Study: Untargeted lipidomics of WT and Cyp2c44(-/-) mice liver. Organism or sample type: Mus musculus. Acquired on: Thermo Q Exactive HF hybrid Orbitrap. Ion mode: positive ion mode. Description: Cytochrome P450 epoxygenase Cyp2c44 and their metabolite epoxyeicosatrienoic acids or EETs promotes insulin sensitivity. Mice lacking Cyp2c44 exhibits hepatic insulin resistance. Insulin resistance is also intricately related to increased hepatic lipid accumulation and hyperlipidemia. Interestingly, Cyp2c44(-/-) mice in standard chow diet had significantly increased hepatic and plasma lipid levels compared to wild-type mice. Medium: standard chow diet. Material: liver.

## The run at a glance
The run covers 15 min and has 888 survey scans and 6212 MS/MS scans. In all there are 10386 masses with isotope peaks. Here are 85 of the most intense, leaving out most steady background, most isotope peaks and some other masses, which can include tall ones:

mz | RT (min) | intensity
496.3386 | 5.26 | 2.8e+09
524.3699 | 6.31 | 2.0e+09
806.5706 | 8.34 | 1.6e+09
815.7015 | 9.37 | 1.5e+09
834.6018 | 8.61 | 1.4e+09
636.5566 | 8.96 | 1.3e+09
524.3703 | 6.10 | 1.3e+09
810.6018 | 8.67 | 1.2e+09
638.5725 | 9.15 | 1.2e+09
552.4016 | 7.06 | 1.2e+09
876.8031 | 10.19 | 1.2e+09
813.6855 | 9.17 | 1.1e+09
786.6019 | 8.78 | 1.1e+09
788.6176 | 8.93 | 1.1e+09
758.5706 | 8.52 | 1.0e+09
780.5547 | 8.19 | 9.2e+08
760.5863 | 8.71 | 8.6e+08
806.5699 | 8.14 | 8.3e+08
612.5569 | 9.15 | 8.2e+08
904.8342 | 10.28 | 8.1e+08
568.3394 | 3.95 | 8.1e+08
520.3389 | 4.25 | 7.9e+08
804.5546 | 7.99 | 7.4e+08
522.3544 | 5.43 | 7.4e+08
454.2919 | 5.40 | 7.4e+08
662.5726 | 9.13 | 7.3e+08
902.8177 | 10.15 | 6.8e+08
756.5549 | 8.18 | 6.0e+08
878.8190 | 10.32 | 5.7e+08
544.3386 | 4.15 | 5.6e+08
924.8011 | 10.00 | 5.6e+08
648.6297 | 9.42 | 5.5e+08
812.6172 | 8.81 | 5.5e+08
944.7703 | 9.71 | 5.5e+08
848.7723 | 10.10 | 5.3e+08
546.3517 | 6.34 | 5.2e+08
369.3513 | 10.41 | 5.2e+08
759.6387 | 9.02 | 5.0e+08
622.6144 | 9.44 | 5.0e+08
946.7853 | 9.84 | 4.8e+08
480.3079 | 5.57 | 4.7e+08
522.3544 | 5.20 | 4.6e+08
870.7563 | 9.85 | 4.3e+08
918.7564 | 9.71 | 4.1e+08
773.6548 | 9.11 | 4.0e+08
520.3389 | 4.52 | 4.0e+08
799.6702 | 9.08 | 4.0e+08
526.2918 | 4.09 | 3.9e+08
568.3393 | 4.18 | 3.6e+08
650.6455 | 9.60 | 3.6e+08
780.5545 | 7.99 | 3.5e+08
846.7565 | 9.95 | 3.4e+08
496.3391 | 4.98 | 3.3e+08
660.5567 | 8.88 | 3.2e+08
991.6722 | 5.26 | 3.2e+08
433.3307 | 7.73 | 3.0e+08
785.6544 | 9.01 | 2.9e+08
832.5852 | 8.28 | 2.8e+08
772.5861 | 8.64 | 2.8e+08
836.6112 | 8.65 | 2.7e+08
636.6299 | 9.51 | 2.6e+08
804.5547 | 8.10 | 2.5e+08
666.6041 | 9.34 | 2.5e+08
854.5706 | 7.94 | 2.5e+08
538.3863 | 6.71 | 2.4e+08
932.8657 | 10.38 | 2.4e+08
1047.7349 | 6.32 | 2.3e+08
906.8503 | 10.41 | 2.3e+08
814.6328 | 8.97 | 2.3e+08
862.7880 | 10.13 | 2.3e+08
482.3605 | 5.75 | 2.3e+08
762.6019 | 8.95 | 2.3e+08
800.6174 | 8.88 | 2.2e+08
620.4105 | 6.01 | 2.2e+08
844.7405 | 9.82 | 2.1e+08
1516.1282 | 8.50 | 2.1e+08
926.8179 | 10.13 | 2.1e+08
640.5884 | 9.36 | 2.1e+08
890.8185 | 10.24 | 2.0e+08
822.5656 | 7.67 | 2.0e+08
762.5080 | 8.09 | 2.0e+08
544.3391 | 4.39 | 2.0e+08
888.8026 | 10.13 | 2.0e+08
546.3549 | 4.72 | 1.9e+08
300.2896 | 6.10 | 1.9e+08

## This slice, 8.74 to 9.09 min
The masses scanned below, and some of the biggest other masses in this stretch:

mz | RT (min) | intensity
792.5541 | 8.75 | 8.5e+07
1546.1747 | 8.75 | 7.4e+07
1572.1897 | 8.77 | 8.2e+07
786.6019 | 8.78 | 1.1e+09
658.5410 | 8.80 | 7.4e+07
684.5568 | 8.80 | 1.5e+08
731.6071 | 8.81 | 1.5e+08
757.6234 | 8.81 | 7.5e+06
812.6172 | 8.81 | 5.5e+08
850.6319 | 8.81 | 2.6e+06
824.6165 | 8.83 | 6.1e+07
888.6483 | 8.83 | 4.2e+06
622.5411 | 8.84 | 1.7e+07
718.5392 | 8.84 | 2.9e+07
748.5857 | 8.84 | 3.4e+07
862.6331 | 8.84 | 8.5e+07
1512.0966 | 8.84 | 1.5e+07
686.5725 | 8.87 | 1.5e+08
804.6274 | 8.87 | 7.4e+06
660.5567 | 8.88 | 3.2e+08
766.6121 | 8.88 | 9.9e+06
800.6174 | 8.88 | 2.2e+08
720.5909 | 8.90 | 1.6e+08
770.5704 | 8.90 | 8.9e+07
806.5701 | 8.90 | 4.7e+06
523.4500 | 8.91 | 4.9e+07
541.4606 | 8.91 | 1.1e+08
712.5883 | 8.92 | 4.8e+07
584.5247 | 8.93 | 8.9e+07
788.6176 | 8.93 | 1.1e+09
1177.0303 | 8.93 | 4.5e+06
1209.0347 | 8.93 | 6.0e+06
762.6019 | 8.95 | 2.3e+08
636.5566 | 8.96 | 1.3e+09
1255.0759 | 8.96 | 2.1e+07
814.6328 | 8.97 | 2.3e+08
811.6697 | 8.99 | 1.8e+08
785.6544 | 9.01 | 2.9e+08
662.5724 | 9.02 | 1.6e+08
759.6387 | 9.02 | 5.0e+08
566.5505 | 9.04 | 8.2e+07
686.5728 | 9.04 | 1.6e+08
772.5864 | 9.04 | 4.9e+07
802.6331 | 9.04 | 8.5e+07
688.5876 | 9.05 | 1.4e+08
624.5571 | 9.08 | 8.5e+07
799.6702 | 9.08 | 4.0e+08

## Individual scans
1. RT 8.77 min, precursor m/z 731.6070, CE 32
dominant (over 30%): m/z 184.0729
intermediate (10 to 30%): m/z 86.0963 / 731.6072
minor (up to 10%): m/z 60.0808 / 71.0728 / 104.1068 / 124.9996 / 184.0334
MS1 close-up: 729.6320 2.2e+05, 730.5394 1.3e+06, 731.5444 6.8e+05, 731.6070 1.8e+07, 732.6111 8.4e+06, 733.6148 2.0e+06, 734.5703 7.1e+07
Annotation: SM 36:1;O2, C41H83N2O6P, [M+H]+; sphingomyelin by its class-specific fragments. Only the total of carbons and double bonds is known.
Peak formulas, by exact mass: 731.6072: precursor; 184.0729: C5H15NO4P+; 124.9996: C2H6O4P+; 86.0963: C5H12N+

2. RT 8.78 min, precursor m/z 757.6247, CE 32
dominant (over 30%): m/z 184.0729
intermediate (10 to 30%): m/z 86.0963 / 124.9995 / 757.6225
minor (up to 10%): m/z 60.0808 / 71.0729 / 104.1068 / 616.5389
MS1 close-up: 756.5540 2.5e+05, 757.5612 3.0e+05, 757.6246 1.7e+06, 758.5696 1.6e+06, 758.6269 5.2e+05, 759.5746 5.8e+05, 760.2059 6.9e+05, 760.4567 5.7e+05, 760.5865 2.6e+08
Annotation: sphingomyelin; SM 38:2;O2; C43H85N2O6P; [M+H]+. Only the total of carbons and double bonds is known.
Peak formulas, by exact mass: 757.6225: precursor; 184.0729: C5H15NO4P+; 124.9995: C2H6O4P+; 86.0963: C5H12N+

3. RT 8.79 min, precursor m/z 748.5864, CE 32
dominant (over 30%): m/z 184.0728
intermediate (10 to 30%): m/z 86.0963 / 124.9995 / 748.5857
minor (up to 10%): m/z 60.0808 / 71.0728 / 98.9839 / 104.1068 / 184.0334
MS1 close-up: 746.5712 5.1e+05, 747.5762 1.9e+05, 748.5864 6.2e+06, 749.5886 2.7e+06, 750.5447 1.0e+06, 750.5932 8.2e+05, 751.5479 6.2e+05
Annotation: Fragments are those of a phosphatidylcholine. Mass fits PC 33:0, C41H82NO8P, as [M+H]+.
Peak formulas, by exact mass: 748.5857: precursor; 184.0728: C5H15NO4P+; 124.9995: C2H6O4P+; 86.0963: C5H12N+; 60.0808: C3H10N+

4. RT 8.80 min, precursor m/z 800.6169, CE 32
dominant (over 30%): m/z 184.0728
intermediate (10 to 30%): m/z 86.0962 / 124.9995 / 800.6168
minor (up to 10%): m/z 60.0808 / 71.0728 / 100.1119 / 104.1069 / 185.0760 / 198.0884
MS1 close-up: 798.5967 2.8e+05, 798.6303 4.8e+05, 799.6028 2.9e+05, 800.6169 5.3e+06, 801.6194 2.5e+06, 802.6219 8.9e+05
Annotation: The ion is C45H87NO8P+. Estimated probability 1.00. Likely class: Glycerophospholipids.
Peak formulas, by exact mass: 800.6168: precursor; 184.0728: C5H15NO4P+; 124.9995: C2H6O4P+; 86.0962: C5H12N+; 60.0808: C3H10N+

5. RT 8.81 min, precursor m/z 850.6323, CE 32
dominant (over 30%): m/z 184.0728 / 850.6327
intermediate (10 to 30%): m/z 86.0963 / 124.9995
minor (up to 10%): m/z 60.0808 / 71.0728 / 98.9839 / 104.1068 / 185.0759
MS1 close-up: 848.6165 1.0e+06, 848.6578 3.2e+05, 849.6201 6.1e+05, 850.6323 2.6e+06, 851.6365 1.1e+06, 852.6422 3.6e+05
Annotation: The ion is C49H89NO8P+. Estimated probability 0.98.
Peak formulas, by exact mass: 850.6327: precursor; 184.0728: C5H15NO4P+; 124.9995: C2H6O4P+; 86.0963: C5H12N+

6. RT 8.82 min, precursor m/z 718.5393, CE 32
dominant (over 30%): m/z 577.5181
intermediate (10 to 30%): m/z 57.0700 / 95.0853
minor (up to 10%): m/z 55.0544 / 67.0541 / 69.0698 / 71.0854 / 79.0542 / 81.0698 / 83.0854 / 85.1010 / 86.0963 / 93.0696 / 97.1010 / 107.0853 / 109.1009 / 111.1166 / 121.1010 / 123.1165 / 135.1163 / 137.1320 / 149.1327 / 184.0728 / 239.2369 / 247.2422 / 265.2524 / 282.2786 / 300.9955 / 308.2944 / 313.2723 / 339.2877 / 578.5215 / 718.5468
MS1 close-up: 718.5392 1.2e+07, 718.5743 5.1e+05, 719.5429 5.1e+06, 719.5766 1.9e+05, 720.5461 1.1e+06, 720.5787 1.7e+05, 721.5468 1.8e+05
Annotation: The ion is C39H77NO8P+. Estimated probability 1.00. Likely class: Glycerophospholipids.
Peak formulas, by exact mass: 577.5181: C37H69O4+; 184.0728: C5H15NO4P+; 109.1009: C8H13+; 97.1010: C7H13+; 95.0853: C7H11+; 85.1010: C6H13+; 83.0854: C6H11+; 81.0698: C6H9+; 71.0854: C5H11+; 69.0698: C5H9+; 67.0541: C5H7+; 57.0700: C4H9+; 55.0544: C4H7+

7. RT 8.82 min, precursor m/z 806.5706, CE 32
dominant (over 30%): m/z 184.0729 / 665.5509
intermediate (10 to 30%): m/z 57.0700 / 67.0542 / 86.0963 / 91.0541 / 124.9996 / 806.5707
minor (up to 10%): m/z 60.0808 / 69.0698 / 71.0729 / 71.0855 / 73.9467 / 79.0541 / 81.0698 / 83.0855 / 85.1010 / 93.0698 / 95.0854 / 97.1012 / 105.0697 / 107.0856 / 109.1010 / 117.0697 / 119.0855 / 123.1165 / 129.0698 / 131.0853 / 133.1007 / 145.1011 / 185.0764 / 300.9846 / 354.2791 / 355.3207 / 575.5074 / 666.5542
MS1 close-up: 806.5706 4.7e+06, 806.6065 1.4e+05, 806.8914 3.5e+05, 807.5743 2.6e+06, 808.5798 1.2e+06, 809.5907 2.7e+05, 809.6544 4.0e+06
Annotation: The ion is C46H81NO8P+. Estimated probability 0.99. Likely class: Glycerophospholipids.
Peak formulas, by exact mass: 806.5707: precursor; 665.5509: C44H73O4+; 184.0729: C5H15NO4P+; 131.0853: C10H11+; 124.9996: C2H6O4P+; 119.0855: C9H11+; 117.0697: C9H9+; 109.1010: C8H13+; 105.0697: C8H9+; 95.0854: C7H11+; 93.0698: C7H9+; 91.0541: C7H7+; 86.0963: C5H12N+; 85.1010: C6H13+; 81.0698: C6H9+; 79.0541: C6H7+; 71.0855: C5H11+; 67.0542: C5H7+; 60.0808: C3H10N+; 57.0700: C4H9+

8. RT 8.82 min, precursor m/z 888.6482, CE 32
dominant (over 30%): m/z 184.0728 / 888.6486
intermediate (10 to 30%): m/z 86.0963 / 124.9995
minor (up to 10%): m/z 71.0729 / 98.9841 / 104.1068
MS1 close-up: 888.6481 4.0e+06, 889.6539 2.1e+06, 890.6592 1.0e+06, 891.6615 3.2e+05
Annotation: phosphatidylcholine; PC 44:7; C52H90NO8P; [M+H]+.
Peak formulas, by exact mass: 888.6486: precursor; 184.0728: C5H15NO4P+; 124.9995: C2H6O4P+; 86.0963: C5H12N+

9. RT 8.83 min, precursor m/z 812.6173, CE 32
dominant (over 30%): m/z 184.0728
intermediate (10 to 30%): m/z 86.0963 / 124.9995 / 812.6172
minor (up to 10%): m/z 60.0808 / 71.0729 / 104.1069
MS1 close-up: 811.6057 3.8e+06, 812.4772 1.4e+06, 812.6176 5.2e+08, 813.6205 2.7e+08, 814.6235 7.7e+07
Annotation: Level 3: PC 38:3 | C46H86NO8P | [M+H]+.
Peak formulas, by exact mass: 812.6172: precursor; 184.0728: C5H15NO4P+; 124.9995: C2H6O4P+; 86.0963: C5H12N+; 60.0808: C3H10N+

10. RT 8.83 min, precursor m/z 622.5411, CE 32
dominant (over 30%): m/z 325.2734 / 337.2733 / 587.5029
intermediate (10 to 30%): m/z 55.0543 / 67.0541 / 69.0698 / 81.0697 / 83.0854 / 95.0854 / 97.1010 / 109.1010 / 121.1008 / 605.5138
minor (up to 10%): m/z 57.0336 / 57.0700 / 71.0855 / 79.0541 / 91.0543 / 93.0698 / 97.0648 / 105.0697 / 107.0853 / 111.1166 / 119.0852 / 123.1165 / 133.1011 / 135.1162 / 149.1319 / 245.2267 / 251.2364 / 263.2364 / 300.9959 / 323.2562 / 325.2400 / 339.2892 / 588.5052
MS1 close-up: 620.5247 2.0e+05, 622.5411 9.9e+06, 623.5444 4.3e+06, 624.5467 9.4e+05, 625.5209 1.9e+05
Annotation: diacylglycerol; DG 17:1_18:2; C38H68O5; [M+NH4]+. Double-bond positions are not determined.
Peak formulas, by exact mass: 605.5138: C38H69O5+ loss of NH3; 587.5029: C38H67O4+ loss of H2O + NH3; 339.2892: C21H39O3+; 337.2733: C21H37O3+; 325.2734: C20H37O3+; 323.2562: C20H35O3+; 263.2364: C18H31O+; 149.1319: C11H17+; 135.1162: C10H15+; 109.1010: C8H13+; 107.0853: C8H11+; 97.1010: C7H13+; 95.0854: C7H11+; 93.0698: C7H9+; 83.0854: C6H11+; 81.0697: C6H9+; 79.0541: C6H7+; 71.0855: C5H11+; 69.0698: C5H9+; 67.0541: C5H7+; 57.0700: C4H9+; 57.0336: C3H5O+; 55.0543: C4H7+

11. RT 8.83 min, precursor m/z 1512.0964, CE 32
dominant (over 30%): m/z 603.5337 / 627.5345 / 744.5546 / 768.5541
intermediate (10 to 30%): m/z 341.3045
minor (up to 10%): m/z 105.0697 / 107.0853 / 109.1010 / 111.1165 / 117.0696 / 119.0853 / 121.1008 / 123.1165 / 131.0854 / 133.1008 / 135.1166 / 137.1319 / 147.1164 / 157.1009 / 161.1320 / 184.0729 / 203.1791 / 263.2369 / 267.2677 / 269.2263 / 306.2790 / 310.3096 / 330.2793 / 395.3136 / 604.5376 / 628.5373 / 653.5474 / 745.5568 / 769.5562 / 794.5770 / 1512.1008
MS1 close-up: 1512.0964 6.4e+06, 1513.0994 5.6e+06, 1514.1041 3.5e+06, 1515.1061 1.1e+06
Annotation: Tentative composition C84H157N2O16P2+. Another ion of the same compound would help confirm this. Much of the strong signal is not assigned to this ion.

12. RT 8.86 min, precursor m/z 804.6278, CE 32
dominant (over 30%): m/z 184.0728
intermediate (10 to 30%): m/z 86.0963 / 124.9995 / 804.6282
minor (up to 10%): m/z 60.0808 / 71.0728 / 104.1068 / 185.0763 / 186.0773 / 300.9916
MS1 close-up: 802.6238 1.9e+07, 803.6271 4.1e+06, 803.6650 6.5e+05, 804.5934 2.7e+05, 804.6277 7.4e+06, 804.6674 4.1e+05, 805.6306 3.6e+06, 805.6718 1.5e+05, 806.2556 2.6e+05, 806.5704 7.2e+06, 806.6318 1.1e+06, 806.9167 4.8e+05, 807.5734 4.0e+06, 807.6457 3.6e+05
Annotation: Tentative composition C48H87NO6P+. Another ion of the same compound would help confirm this. Estimated probability 0.67.
Peak formulas, by exact mass: 804.6282: precursor; 184.0728: C5H15NO4P+; 124.9995: C2H6O4P+; 86.0963: C5H12N+

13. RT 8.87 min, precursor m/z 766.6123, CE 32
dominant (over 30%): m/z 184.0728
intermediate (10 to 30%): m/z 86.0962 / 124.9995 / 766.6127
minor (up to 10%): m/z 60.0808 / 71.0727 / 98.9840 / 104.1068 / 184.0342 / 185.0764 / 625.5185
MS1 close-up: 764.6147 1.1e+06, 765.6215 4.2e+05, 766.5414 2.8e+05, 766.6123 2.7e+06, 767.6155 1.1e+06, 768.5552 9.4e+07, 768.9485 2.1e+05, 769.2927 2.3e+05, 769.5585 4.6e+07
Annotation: Tentative composition C45H85NO6P+. Another ion of the same compound would help confirm this. Estimated probability 0.78.
Peak formulas, by exact mass: 766.6127: precursor; 184.0728: C5H15NO4P+; 124.9995: C2H6O4P+; 86.0962: C5H12N+; 60.0808: C3H10N+

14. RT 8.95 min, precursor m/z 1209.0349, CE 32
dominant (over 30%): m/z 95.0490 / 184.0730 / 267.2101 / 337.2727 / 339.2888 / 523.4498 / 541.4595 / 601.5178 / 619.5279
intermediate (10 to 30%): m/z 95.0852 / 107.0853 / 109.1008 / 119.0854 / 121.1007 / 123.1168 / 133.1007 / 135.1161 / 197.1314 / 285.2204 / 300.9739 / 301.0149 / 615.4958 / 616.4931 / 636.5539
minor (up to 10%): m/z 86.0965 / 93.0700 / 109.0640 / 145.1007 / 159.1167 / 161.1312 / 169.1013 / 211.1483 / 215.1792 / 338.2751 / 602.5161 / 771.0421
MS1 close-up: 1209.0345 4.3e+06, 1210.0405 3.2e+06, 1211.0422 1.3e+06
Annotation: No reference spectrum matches. Formula: undetermined. By mass alone: 169.1013 C13H13+, 159.1167 C12H15+, 145.1007 C11H13+, 135.1161 C10H15+, 133.1007 C10H13+, 119.0854 C9H11+, 109.1008 C8H13+, 107.0853 C8H11+, 95.0852 C7H11+, 93.0700 C7H9+, 86.0965 C5H12N+.

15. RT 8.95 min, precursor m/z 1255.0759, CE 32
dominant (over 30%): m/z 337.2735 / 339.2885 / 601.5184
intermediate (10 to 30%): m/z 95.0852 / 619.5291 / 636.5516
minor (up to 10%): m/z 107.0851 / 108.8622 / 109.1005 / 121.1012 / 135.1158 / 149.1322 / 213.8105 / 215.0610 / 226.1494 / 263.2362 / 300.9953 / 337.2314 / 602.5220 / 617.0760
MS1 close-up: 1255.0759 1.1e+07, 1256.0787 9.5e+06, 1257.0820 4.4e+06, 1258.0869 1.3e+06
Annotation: The ion is C78H144NO10+. Estimated probability 0.98. Likely class: Glycerolipids. Another ion of the same compound would help confirm this.
Peak formulas, by exact mass: 339.2885: C21H39O3+; 337.2735: C21H37O3+; 263.2362: C18H31O+; 149.1322: C11H17+; 135.1158: C10H15+; 109.1005: C8H13+; 107.0851: C8H11+; 95.0852: C7H11+

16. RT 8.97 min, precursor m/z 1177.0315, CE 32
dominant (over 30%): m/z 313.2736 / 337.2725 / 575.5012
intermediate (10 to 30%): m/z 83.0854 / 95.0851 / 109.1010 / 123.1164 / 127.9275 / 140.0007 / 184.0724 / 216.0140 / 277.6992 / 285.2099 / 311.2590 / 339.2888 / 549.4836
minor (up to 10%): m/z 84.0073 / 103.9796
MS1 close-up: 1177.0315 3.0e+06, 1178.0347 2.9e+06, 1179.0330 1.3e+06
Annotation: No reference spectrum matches. Formula: undetermined. By mass alone: 109.1010 C8H13+, 95.0851 C7H11+, 84.0073 C3H2NO2+, 83.0854 C6H11+.

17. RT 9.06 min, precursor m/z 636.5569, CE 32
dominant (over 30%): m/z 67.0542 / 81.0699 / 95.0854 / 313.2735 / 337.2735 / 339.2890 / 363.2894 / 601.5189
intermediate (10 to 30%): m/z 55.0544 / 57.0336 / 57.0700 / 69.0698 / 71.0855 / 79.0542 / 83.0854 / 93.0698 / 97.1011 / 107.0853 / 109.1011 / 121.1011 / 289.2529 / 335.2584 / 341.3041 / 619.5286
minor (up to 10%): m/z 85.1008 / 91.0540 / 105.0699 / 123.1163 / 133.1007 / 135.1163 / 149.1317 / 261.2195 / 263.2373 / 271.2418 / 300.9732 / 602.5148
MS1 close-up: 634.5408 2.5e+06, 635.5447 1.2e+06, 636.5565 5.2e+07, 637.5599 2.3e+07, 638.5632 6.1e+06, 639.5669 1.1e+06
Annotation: Level 3: DG 36:3 | C39H70O5 | [M+NH4]+.
Peak formulas, by exact mass: 619.5286: C39H71O5+ loss of NH3; 602.5148: C38H68NO4+; 601.5189: C39H69O4+ loss of H2O + NH3; 363.2894: C23H39O3+; 341.3041: C21H41O3+; 339.2890: C21H39O3+; 337.2735: C21H37O3+; 335.2584: C21H35O3+; 313.2735: C19H37O3+; 289.2529: C20H33O+; 271.2418: C20H31+; 263.2373: C18H31O+; 261.2195: C18H29O+; 149.1317: C11H17+; 135.1163: C10H15+; 133.1007: C10H13+; 109.1011: C8H13+; 107.0853: C8H11+; 105.0699: C8H9+; 97.1011: C7H13+; 95.0854: C7H11+; 93.0698: C7H9+; 91.0540: C7H7+; 85.1008: C6H13+; 83.0854: C6H11+; 81.0699: C6H9+; 79.0542: C6H7+; 71.0855: C5H11+; 69.0698: C5H9+; 67.0542: C5H7+; 57.0700: C4H9+; 57.0336: C3H5O+; 55.0544: C4H7+

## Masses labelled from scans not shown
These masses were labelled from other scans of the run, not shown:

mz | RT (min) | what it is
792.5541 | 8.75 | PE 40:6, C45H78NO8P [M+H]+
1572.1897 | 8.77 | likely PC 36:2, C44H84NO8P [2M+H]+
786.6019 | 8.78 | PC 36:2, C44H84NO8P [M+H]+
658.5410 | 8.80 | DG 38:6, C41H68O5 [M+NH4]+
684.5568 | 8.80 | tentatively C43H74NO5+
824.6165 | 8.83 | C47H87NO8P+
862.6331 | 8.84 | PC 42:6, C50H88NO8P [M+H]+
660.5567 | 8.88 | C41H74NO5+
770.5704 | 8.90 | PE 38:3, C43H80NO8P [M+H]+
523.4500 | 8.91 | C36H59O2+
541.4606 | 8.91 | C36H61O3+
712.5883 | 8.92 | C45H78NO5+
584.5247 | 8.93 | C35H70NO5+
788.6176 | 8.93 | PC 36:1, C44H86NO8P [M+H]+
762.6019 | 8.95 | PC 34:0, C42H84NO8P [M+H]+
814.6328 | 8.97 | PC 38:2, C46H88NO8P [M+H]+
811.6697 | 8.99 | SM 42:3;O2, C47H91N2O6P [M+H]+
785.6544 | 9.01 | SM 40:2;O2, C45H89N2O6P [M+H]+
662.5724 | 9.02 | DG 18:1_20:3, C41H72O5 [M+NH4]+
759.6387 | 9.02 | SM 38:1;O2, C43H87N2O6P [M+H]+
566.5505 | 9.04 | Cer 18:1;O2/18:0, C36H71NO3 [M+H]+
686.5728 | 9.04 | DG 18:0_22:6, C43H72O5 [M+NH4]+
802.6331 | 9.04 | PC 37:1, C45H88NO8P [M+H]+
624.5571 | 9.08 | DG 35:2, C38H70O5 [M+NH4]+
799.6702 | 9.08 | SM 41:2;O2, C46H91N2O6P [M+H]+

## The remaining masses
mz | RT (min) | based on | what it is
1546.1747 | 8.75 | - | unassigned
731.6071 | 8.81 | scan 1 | SM 36:1;O2, C41H83N2O6P [M+H]+
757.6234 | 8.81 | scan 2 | SM 38:2;O2, C43H85N2O6P [M+H]+
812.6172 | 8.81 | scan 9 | PC 38:3, C46H86NO8P [M+H]+
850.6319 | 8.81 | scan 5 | C49H89NO8P+
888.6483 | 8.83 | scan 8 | PC 44:7, C52H90NO8P [M+H]+
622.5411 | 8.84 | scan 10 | DG 17:1_18:2, C38H68O5 [M+NH4]+
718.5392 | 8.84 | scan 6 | C39H77NO8P+
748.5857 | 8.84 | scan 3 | PC 33:0, C41H82NO8P [M+H]+
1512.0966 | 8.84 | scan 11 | tentatively C84H157N2O16P2+ (the spectrum may be mixed)
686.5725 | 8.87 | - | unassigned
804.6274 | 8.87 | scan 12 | tentatively C48H87NO6P+
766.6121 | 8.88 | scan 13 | tentatively C45H85NO6P+
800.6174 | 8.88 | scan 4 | C45H87NO8P+
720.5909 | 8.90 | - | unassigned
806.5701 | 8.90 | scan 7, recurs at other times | C46H81NO8P+ (perhaps background, or a peak's tail)
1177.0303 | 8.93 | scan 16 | unassigned
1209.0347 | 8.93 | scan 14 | unassigned
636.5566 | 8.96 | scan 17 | DG 36:3, C39H70O5 [M+NH4]+
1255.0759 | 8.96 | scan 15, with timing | probably [2M+NH4]+ of the molecule that gives 636.5566 (DG 36:3)
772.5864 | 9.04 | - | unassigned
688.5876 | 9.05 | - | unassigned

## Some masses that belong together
- At 8.96 min, 2 masses probably come from one molecule, DG 36:3 (C39H70O5): 636.5566 [M+NH4]+ and 1255.0759 [2M+NH4]+.